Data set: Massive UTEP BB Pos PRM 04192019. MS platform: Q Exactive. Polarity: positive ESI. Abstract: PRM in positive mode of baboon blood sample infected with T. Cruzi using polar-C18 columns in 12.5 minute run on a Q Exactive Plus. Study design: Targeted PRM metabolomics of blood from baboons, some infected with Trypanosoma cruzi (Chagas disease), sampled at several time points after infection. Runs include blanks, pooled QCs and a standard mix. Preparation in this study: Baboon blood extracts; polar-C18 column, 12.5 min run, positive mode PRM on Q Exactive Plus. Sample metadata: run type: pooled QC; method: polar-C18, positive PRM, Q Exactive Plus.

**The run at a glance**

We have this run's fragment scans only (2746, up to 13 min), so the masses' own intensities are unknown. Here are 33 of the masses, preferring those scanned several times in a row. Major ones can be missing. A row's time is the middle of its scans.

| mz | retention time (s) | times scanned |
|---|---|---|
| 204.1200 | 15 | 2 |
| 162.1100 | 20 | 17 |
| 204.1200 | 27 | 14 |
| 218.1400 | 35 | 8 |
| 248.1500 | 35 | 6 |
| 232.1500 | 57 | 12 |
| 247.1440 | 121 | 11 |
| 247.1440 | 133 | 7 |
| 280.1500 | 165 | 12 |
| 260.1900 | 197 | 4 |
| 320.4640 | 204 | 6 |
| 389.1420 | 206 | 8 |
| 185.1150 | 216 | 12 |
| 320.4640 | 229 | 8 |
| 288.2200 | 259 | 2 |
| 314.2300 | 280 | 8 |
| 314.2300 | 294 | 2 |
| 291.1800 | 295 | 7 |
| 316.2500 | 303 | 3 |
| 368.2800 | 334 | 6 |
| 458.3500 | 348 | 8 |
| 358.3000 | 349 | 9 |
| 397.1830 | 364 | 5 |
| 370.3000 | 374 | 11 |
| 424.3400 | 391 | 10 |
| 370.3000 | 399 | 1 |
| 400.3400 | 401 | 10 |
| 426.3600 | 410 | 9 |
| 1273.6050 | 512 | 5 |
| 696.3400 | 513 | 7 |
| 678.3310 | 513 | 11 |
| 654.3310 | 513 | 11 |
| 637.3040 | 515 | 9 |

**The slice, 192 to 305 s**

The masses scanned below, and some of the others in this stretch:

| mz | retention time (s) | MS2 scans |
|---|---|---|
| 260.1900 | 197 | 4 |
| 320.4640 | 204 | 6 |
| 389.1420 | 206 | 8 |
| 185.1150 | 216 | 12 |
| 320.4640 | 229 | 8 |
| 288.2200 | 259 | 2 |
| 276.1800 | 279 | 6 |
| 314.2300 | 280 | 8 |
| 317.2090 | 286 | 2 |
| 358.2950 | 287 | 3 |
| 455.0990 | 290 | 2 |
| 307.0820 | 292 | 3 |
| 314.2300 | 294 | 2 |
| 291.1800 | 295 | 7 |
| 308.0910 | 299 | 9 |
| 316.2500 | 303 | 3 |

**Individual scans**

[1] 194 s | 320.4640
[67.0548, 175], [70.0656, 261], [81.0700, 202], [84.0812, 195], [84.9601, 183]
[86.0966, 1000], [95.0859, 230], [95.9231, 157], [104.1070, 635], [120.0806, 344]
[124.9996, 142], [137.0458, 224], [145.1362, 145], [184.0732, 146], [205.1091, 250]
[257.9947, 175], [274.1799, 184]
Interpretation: Low-mass fragments fit 104.1070 C5H14NO+, 95.0859 C7H11+, 86.0966 C5H12N+, 84.0812 C5H10N+, 81.0700 C6H9+, 70.0656 C4H8N+, 67.0548 C5H7+. Often a marker: 104.1070 (choline), 84.0812 (lysine or pipecolate immonium), 70.0656 (proline immonium); isomers are possible.

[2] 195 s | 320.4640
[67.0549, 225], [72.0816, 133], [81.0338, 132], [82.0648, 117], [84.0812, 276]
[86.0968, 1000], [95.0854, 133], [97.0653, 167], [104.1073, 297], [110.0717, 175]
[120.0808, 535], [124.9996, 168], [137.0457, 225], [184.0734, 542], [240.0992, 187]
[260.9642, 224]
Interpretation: Low-mass fragments fit 104.1073 C5H14NO+, 86.0968 C5H12N+, 84.0812 C5H10N+, 72.0816 C4H10N+, 67.0549 C5H7+. Often a marker: 104.1073 (choline), 84.0812 (lysine or pipecolate immonium); isomers are possible.

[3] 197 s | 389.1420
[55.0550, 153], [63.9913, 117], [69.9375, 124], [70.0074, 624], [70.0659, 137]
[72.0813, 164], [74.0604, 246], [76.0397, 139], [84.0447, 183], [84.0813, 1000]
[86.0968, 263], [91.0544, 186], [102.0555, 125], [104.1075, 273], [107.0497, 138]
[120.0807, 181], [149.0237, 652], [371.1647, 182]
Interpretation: Low-mass fragments fit 104.1075 C5H14NO+, 102.0555 C4H8NO2+, 91.0544 C7H7+, 86.0968 C5H12N+, 84.0813 C5H10N+, 84.0447 C4H6NO+, 76.0397 C2H6NO2+, 74.0604 C3H8NO+, 72.0813 C4H10N+, 70.0659 C4H8N+, 55.0550 C4H7+. Often a marker: 104.1075 (choline), 91.0544 (benzyl or tropylium), 86.0968 (leucine or isoleucine immonium); isomers are possible.

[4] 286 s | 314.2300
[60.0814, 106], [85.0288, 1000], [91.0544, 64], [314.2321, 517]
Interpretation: Ion formula C17H32NO4+; adduct and structure open. Estimated probability 1.00. Likely class: Fatty Acyls.
Peak formulas, by exact mass: 60.0814 C3H10N+; 85.0288 C4H5O2+; 91.0544 C7H7+; 314.2321 precursor

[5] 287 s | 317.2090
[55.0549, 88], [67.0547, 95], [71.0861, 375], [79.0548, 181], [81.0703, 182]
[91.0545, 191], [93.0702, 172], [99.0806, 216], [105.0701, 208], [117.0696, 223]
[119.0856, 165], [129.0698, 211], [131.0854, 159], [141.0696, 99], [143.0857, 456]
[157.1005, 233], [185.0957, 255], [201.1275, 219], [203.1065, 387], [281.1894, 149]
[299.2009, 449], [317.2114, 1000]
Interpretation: Level 4: C20H29O3+.
Peak formulas, by exact mass: 55.0549 C4H7+; 67.0547 C5H7+; 71.0861 C5H11+; 79.0548 C6H7+; 81.0703 C6H9+; 91.0545 C7H7+; 93.0702 C7H9+; 99.0806 C6H11O+; 105.0701 C8H9+; 117.0696 C9H9+; 119.0856 C9H11+; 129.0698 C10H9+; 131.0854 C10H11+; 141.0696 C11H9+; 143.0857 C11H11+; 157.1005 C12H13+; 185.0957 C13H13O+; 201.1275 C14H17O+; 203.1065 C13H15O2+; 281.1894 C20H25O+ loss of 2 H2O; 299.2009 C20H27O2+ loss of H2O; 317.2114 precursor

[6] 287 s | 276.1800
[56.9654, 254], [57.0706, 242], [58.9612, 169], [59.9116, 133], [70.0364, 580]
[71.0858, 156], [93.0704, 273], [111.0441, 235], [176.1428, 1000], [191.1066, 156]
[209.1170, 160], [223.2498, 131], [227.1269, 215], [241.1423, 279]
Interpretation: Best ion formula, uncertain: C13H26NO5+. This scan alone may not settle the call. Estimated probability 0.86.
Peak formulas, by exact mass: 57.0706 C4H9+; 71.0858 C5H11+; 93.0704 C7H9+; 111.0441 C6H7O2+; 176.1428 C12H18N+; 191.1066 C12H15O2+; 209.1170 C12H17O3+; 227.1269 C12H19O4+; 241.1423 C13H21O4+ loss of H2O + NH3

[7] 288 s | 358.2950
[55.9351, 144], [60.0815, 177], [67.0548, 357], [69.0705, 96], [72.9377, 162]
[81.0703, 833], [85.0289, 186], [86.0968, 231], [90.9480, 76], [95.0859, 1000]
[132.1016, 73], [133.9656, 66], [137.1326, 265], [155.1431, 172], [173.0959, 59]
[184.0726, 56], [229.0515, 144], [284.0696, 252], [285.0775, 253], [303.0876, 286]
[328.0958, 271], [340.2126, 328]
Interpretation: Best ion formula, uncertain: C20H40NO4+. Estimated probability 0.90.
Peak formulas, by exact mass: 60.0815 C3H10N+; 67.0548 C5H7+; 69.0705 C5H9+; 81.0703 C6H9+; 85.0289 C4H5O2+; 86.0968 C5H12N+; 95.0859 C7H11+; 132.1016 C6H14NO2+; 137.1326 C10H17+; 155.1431 C10H19O+; 173.0959 C12H13O+

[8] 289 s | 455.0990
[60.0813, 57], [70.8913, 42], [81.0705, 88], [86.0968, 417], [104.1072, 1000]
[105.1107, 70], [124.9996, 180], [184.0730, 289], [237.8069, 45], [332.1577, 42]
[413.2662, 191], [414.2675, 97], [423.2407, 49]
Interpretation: Low-mass fragments fit 104.1072 C5H14NO+, 86.0968 C5H12N+, 81.0705 C6H9+, 60.0813 C3H10N+. Often a marker: 104.1072 (choline); isomers are possible.

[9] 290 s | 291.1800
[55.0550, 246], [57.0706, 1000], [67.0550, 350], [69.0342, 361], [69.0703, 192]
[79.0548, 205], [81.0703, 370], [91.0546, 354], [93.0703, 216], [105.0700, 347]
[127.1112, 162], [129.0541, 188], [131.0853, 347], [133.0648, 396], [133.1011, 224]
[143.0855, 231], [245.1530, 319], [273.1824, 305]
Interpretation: C14H27O6+; most likely C14H26O6 as [M+H]+. No structure assigned. Estimated probability 0.80.
Peak formulas, by exact mass: 55.0550 C4H7+; 57.0706 C4H9+; 67.0550 C5H7+; 69.0342 C4H5O+; 69.0703 C5H9+; 79.0548 C6H7+; 81.0703 C6H9+; 91.0546 C7H7+; 93.0703 C7H9+; 105.0700 C8H9+; 127.1112 C8H15O+; 129.0541 C6H9O3+; 131.0853 C10H11+; 133.0648 C9H9O+; 133.1011 C10H13+; 143.0855 C11H11+

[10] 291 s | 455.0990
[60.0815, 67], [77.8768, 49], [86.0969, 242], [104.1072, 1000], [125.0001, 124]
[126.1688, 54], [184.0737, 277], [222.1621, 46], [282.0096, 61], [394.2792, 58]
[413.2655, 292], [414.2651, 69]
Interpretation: Low-mass fragments fit 104.1072 C5H14NO+, 86.0969 C5H12N+, 60.0815 C3H10N+. Often a marker: 104.1072 (choline); isomers are possible.

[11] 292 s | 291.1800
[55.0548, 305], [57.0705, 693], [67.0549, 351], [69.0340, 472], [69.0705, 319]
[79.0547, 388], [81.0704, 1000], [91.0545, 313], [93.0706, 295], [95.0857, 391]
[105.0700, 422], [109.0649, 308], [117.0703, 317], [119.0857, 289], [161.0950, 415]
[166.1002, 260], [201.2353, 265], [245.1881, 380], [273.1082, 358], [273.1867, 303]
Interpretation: C14H27O6+; most likely C14H26O6 as [M+H]+. No structure assigned. This scan alone may not settle the call. Estimated probability 0.93.
Peak formulas, by exact mass: 55.0548 C4H7+; 57.0705 C4H9+; 67.0549 C5H7+; 69.0340 C4H5O+; 69.0705 C5H9+; 79.0547 C6H7+; 81.0704 C6H9+; 91.0545 C7H7+; 93.0706 C7H9+; 95.0857 C7H11+; 105.0700 C8H9+; 109.0649 C7H9O+; 117.0703 C9H9+; 119.0857 C9H11+
Chance of each structure for C14H26O6 [M+H]+: 6-[2-(2-butoxyethoxy)ethoxy]-6-oxohexanoic acid, CCCCOCCOCCOC(=O)CCCCC(=O)O: 42%; something else: 58%

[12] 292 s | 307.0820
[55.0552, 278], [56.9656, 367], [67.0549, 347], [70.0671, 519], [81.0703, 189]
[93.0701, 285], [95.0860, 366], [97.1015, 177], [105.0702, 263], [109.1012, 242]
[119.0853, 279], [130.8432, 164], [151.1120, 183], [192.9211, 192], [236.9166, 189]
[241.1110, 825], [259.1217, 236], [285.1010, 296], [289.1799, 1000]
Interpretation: Low-mass fragments fit 105.0702 C8H9+, 97.1015 C7H13+, 95.0860 C7H11+, 93.0701 C7H9+, 81.0703 C6H9+, 67.0549 C5H7+, 55.0552 C4H7+.

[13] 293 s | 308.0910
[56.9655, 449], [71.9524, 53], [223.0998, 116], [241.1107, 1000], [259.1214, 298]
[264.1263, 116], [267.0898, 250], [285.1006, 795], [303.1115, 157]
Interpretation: Likely metal adduct ion. Estimated probability 0.63.

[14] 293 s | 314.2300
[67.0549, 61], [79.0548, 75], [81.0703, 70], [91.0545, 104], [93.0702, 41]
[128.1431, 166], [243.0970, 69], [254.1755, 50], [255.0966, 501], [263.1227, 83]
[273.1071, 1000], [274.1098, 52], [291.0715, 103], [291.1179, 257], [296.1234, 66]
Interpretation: Best ion formula, uncertain: C17H32NO4+. This scan alone may not settle the call. Much of the strong signal is not assigned to this ion.

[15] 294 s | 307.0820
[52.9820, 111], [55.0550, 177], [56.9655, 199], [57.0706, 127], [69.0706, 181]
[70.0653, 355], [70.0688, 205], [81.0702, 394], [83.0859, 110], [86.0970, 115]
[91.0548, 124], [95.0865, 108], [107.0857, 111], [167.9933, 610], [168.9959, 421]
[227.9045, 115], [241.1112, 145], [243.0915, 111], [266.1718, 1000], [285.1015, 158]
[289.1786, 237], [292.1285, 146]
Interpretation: Best ion formula, uncertain: C16H11N4O3+. This spectrum alone may not be enough to confirm it.

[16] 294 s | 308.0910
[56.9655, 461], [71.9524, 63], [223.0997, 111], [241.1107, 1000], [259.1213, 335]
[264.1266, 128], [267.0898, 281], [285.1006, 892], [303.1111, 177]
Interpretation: Likely metal adduct ion. Estimated probability 0.63.

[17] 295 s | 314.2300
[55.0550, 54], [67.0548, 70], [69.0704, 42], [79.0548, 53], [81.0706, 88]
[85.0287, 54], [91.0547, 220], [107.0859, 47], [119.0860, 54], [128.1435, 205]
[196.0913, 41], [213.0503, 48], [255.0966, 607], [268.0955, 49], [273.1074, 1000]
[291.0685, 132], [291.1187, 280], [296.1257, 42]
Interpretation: Best ion formula, uncertain: C17H32NO4+. This scan alone may not settle the call.

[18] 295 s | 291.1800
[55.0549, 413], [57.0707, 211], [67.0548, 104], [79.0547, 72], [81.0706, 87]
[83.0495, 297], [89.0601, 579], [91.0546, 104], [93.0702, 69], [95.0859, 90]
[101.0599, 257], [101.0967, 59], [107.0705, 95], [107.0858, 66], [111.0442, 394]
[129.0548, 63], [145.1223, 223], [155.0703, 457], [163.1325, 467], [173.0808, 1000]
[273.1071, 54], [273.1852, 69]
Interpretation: C14H27O6+; most likely C14H26O6 as [M+H]+. No structure assigned. Estimated probability 1.00.
Peak formulas, by exact mass: 55.0549 C4H7+; 57.0707 C4H9+; 67.0548 C5H7+; 79.0547 C6H7+; 81.0706 C6H9+; 83.0495 C5H7O+; 89.0601 C4H9O2+; 91.0546 C7H7+; 93.0702 C7H9+; 95.0859 C7H11+; 101.0599 C5H9O2+; 101.0967 C6H13O+; 107.0705 C4H11O3+; 107.0858 C8H11+; 111.0442 C6H7O2+; 129.0548 C6H9O3+; 145.1223 C8H17O2+; 155.0703 C8H11O3+; 163.1325 C8H19O3+; 173.0808 C8H13O4+
Chance of each structure for C14H26O6 [M+H]+: 6-[2-(2-butoxyethoxy)ethoxy]-6-oxohexanoic acid, CCCCOCCOCCOC(=O)CCCCC(=O)O: 46%; something else: 54%

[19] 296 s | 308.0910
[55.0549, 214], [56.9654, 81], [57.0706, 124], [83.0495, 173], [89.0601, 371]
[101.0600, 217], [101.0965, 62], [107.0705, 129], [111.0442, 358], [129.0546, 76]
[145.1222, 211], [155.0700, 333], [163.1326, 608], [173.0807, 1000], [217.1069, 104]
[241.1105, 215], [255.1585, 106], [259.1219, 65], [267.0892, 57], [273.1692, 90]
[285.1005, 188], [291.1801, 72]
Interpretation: Low-mass fragments fit 107.0705 C4H11O3+, 89.0601 C4H9O2+, 57.0706 C4H9+, 55.0549 C4H7+. Often a marker: 89.0601 (polyethylene glycol unit); isomers are possible. Ranked ion formulas (unconfirmed): C10H18N3O6S+ 0.15.

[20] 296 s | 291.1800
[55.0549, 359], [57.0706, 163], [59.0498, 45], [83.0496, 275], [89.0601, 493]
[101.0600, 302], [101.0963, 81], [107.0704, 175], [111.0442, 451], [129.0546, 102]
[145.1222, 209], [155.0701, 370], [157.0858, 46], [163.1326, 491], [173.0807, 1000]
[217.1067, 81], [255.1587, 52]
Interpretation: C14H27O6+; most likely C14H26O6 as [M+H]+. No structure assigned. Estimated probability 1.00.
Peak formulas, by exact mass: 55.0549 C4H7+; 57.0706 C4H9+; 59.0498 C3H7O+; 83.0496 C5H7O+; 89.0601 C4H9O2+; 101.0600 C5H9O2+; 101.0963 C6H13O+; 107.0704 C4H11O3+; 111.0442 C6H7O2+; 129.0546 C6H9O3+; 145.1222 C8H17O2+; 155.0701 C8H11O3+; 157.0858 C8H13O3+; 163.1326 C8H19O3+; 173.0807 C8H13O4+; 217.1067 C10H17O5+ loss of C4H10O; 255.1587 C14H23O4+ loss of 2 H2O
Chance of each structure for C14H26O6 [M+H]+: 6-[2-(2-butoxyethoxy)ethoxy]-6-oxohexanoic acid, CCCCOCCOCCOC(=O)CCCCC(=O)O: 46%; something else: 54%

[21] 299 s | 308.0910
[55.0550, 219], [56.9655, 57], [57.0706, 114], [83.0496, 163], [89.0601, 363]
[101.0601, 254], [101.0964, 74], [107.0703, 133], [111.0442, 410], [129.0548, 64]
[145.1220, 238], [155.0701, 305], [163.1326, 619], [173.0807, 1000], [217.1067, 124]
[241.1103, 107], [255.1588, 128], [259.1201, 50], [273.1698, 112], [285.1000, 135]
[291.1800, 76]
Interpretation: Low-mass fragments fit 107.0703 C4H11O3+, 89.0601 C4H9O2+, 57.0706 C4H9+, 55.0550 C4H7+. Often a marker: 89.0601 (polyethylene glycol unit); isomers are possible. Ranked ion formulas (unconfirmed): C10H18N3O6S+ 0.14.

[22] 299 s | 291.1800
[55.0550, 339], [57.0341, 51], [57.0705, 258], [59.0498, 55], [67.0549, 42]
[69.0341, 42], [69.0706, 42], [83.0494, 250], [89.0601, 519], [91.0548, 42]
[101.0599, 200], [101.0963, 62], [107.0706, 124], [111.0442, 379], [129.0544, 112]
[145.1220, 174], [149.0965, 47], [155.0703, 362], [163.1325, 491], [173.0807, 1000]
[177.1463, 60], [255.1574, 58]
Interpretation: C14H27O6+; most likely C14H26O6 as [M+H]+. No structure assigned. Estimated probability 0.99.
Peak formulas, by exact mass: 55.0550 C4H7+; 57.0341 C3H5O+; 57.0705 C4H9+; 59.0498 C3H7O+; 67.0549 C5H7+; 69.0341 C4H5O+; 69.0706 C5H9+; 83.0494 C5H7O+; 89.0601 C4H9O2+; 91.0548 C7H7+; 101.0599 C5H9O2+; 101.0963 C6H13O+; 107.0706 C4H11O3+; 111.0442 C6H7O2+; 129.0544 C6H9O3+; 145.1220 C8H17O2+; 149.0965 C10H13O+; 155.0703 C8H11O3+; 163.1325 C8H19O3+; 173.0807 C8H13O4+; 255.1574 C14H23O4+ loss of 2 H2O
Chance of each structure for C14H26O6 [M+H]+: 6-[2-(2-butoxyethoxy)ethoxy]-6-oxohexanoic acid, CCCCOCCOCCOC(=O)CCCCC(=O)O: 46%; something else: 54%

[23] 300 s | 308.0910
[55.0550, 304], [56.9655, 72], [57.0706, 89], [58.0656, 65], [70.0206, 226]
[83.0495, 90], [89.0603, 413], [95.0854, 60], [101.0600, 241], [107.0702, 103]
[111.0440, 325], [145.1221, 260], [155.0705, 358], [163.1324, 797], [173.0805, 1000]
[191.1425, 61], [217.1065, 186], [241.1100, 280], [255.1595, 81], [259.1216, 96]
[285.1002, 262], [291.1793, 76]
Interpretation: Low-mass fragments fit 107.0702 C4H11O3+, 89.0603 C4H9O2+, 58.0656 C3H8N+, 57.0706 C4H9+, 55.0550 C4H7+. Often a marker: 89.0603 (polyethylene glycol unit); isomers are possible.

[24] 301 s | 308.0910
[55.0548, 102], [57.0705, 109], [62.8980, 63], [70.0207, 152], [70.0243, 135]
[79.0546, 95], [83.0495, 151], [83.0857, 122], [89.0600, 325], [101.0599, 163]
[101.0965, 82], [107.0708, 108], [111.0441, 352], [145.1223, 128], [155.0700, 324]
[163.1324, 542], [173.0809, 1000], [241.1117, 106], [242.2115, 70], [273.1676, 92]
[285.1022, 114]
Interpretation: Low-mass fragments fit 107.0708 C4H11O3+, 89.0600 C4H9O2+, 83.0857 C6H11+, 79.0546 C6H7+, 57.0705 C4H9+, 55.0548 C4H7+. Often a marker: 89.0600 (polyethylene glycol unit); isomers are possible. Ranked ion formulas (unconfirmed): C10H18N3O6S+ 0.10.

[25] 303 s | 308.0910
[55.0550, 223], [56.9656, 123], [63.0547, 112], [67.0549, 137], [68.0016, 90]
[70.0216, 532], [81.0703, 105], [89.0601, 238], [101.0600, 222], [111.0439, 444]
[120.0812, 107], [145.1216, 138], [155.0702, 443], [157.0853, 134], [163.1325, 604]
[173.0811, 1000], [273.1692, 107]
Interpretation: Low-mass fragments fit 120.0812 C8H10N+, 89.0601 C4H9O2+, 81.0703 C6H9+, 67.0549 C5H7+, 55.0550 C4H7+. Often a marker: 89.0601 (polyethylene glycol unit); isomers are possible.

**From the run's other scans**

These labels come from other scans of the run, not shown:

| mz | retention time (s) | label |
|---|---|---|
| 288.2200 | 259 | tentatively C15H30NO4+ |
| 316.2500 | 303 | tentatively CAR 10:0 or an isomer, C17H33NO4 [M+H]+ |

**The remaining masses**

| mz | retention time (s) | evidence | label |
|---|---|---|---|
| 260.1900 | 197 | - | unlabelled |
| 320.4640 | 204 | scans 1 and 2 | unlabelled |
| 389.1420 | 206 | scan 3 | unlabelled |
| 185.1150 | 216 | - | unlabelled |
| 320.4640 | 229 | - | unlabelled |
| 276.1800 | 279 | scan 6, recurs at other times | tentatively C13H26NO5+ (perhaps background, or a peak's tail) |
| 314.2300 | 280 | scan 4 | C17H32NO4+ |
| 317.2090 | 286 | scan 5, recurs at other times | C20H29O3+ (perhaps background, or a peak's tail) |
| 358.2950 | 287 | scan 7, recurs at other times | tentatively C20H40NO4+ (perhaps background, or a peak's tail) |
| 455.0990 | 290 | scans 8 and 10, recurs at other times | unlabelled (perhaps background, or a peak's tail) |
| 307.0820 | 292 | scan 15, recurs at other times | tentatively C16H11N4O3+ (perhaps background, or a peak's tail) |
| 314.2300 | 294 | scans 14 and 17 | tentatively C17H32NO4+ (the spectrum may be mixed) |
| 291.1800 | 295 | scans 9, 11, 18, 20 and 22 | probably C14H26O6 [M+H]+ |
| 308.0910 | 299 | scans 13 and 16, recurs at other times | probably a metal adduct ion (perhaps background, or a peak's tail) |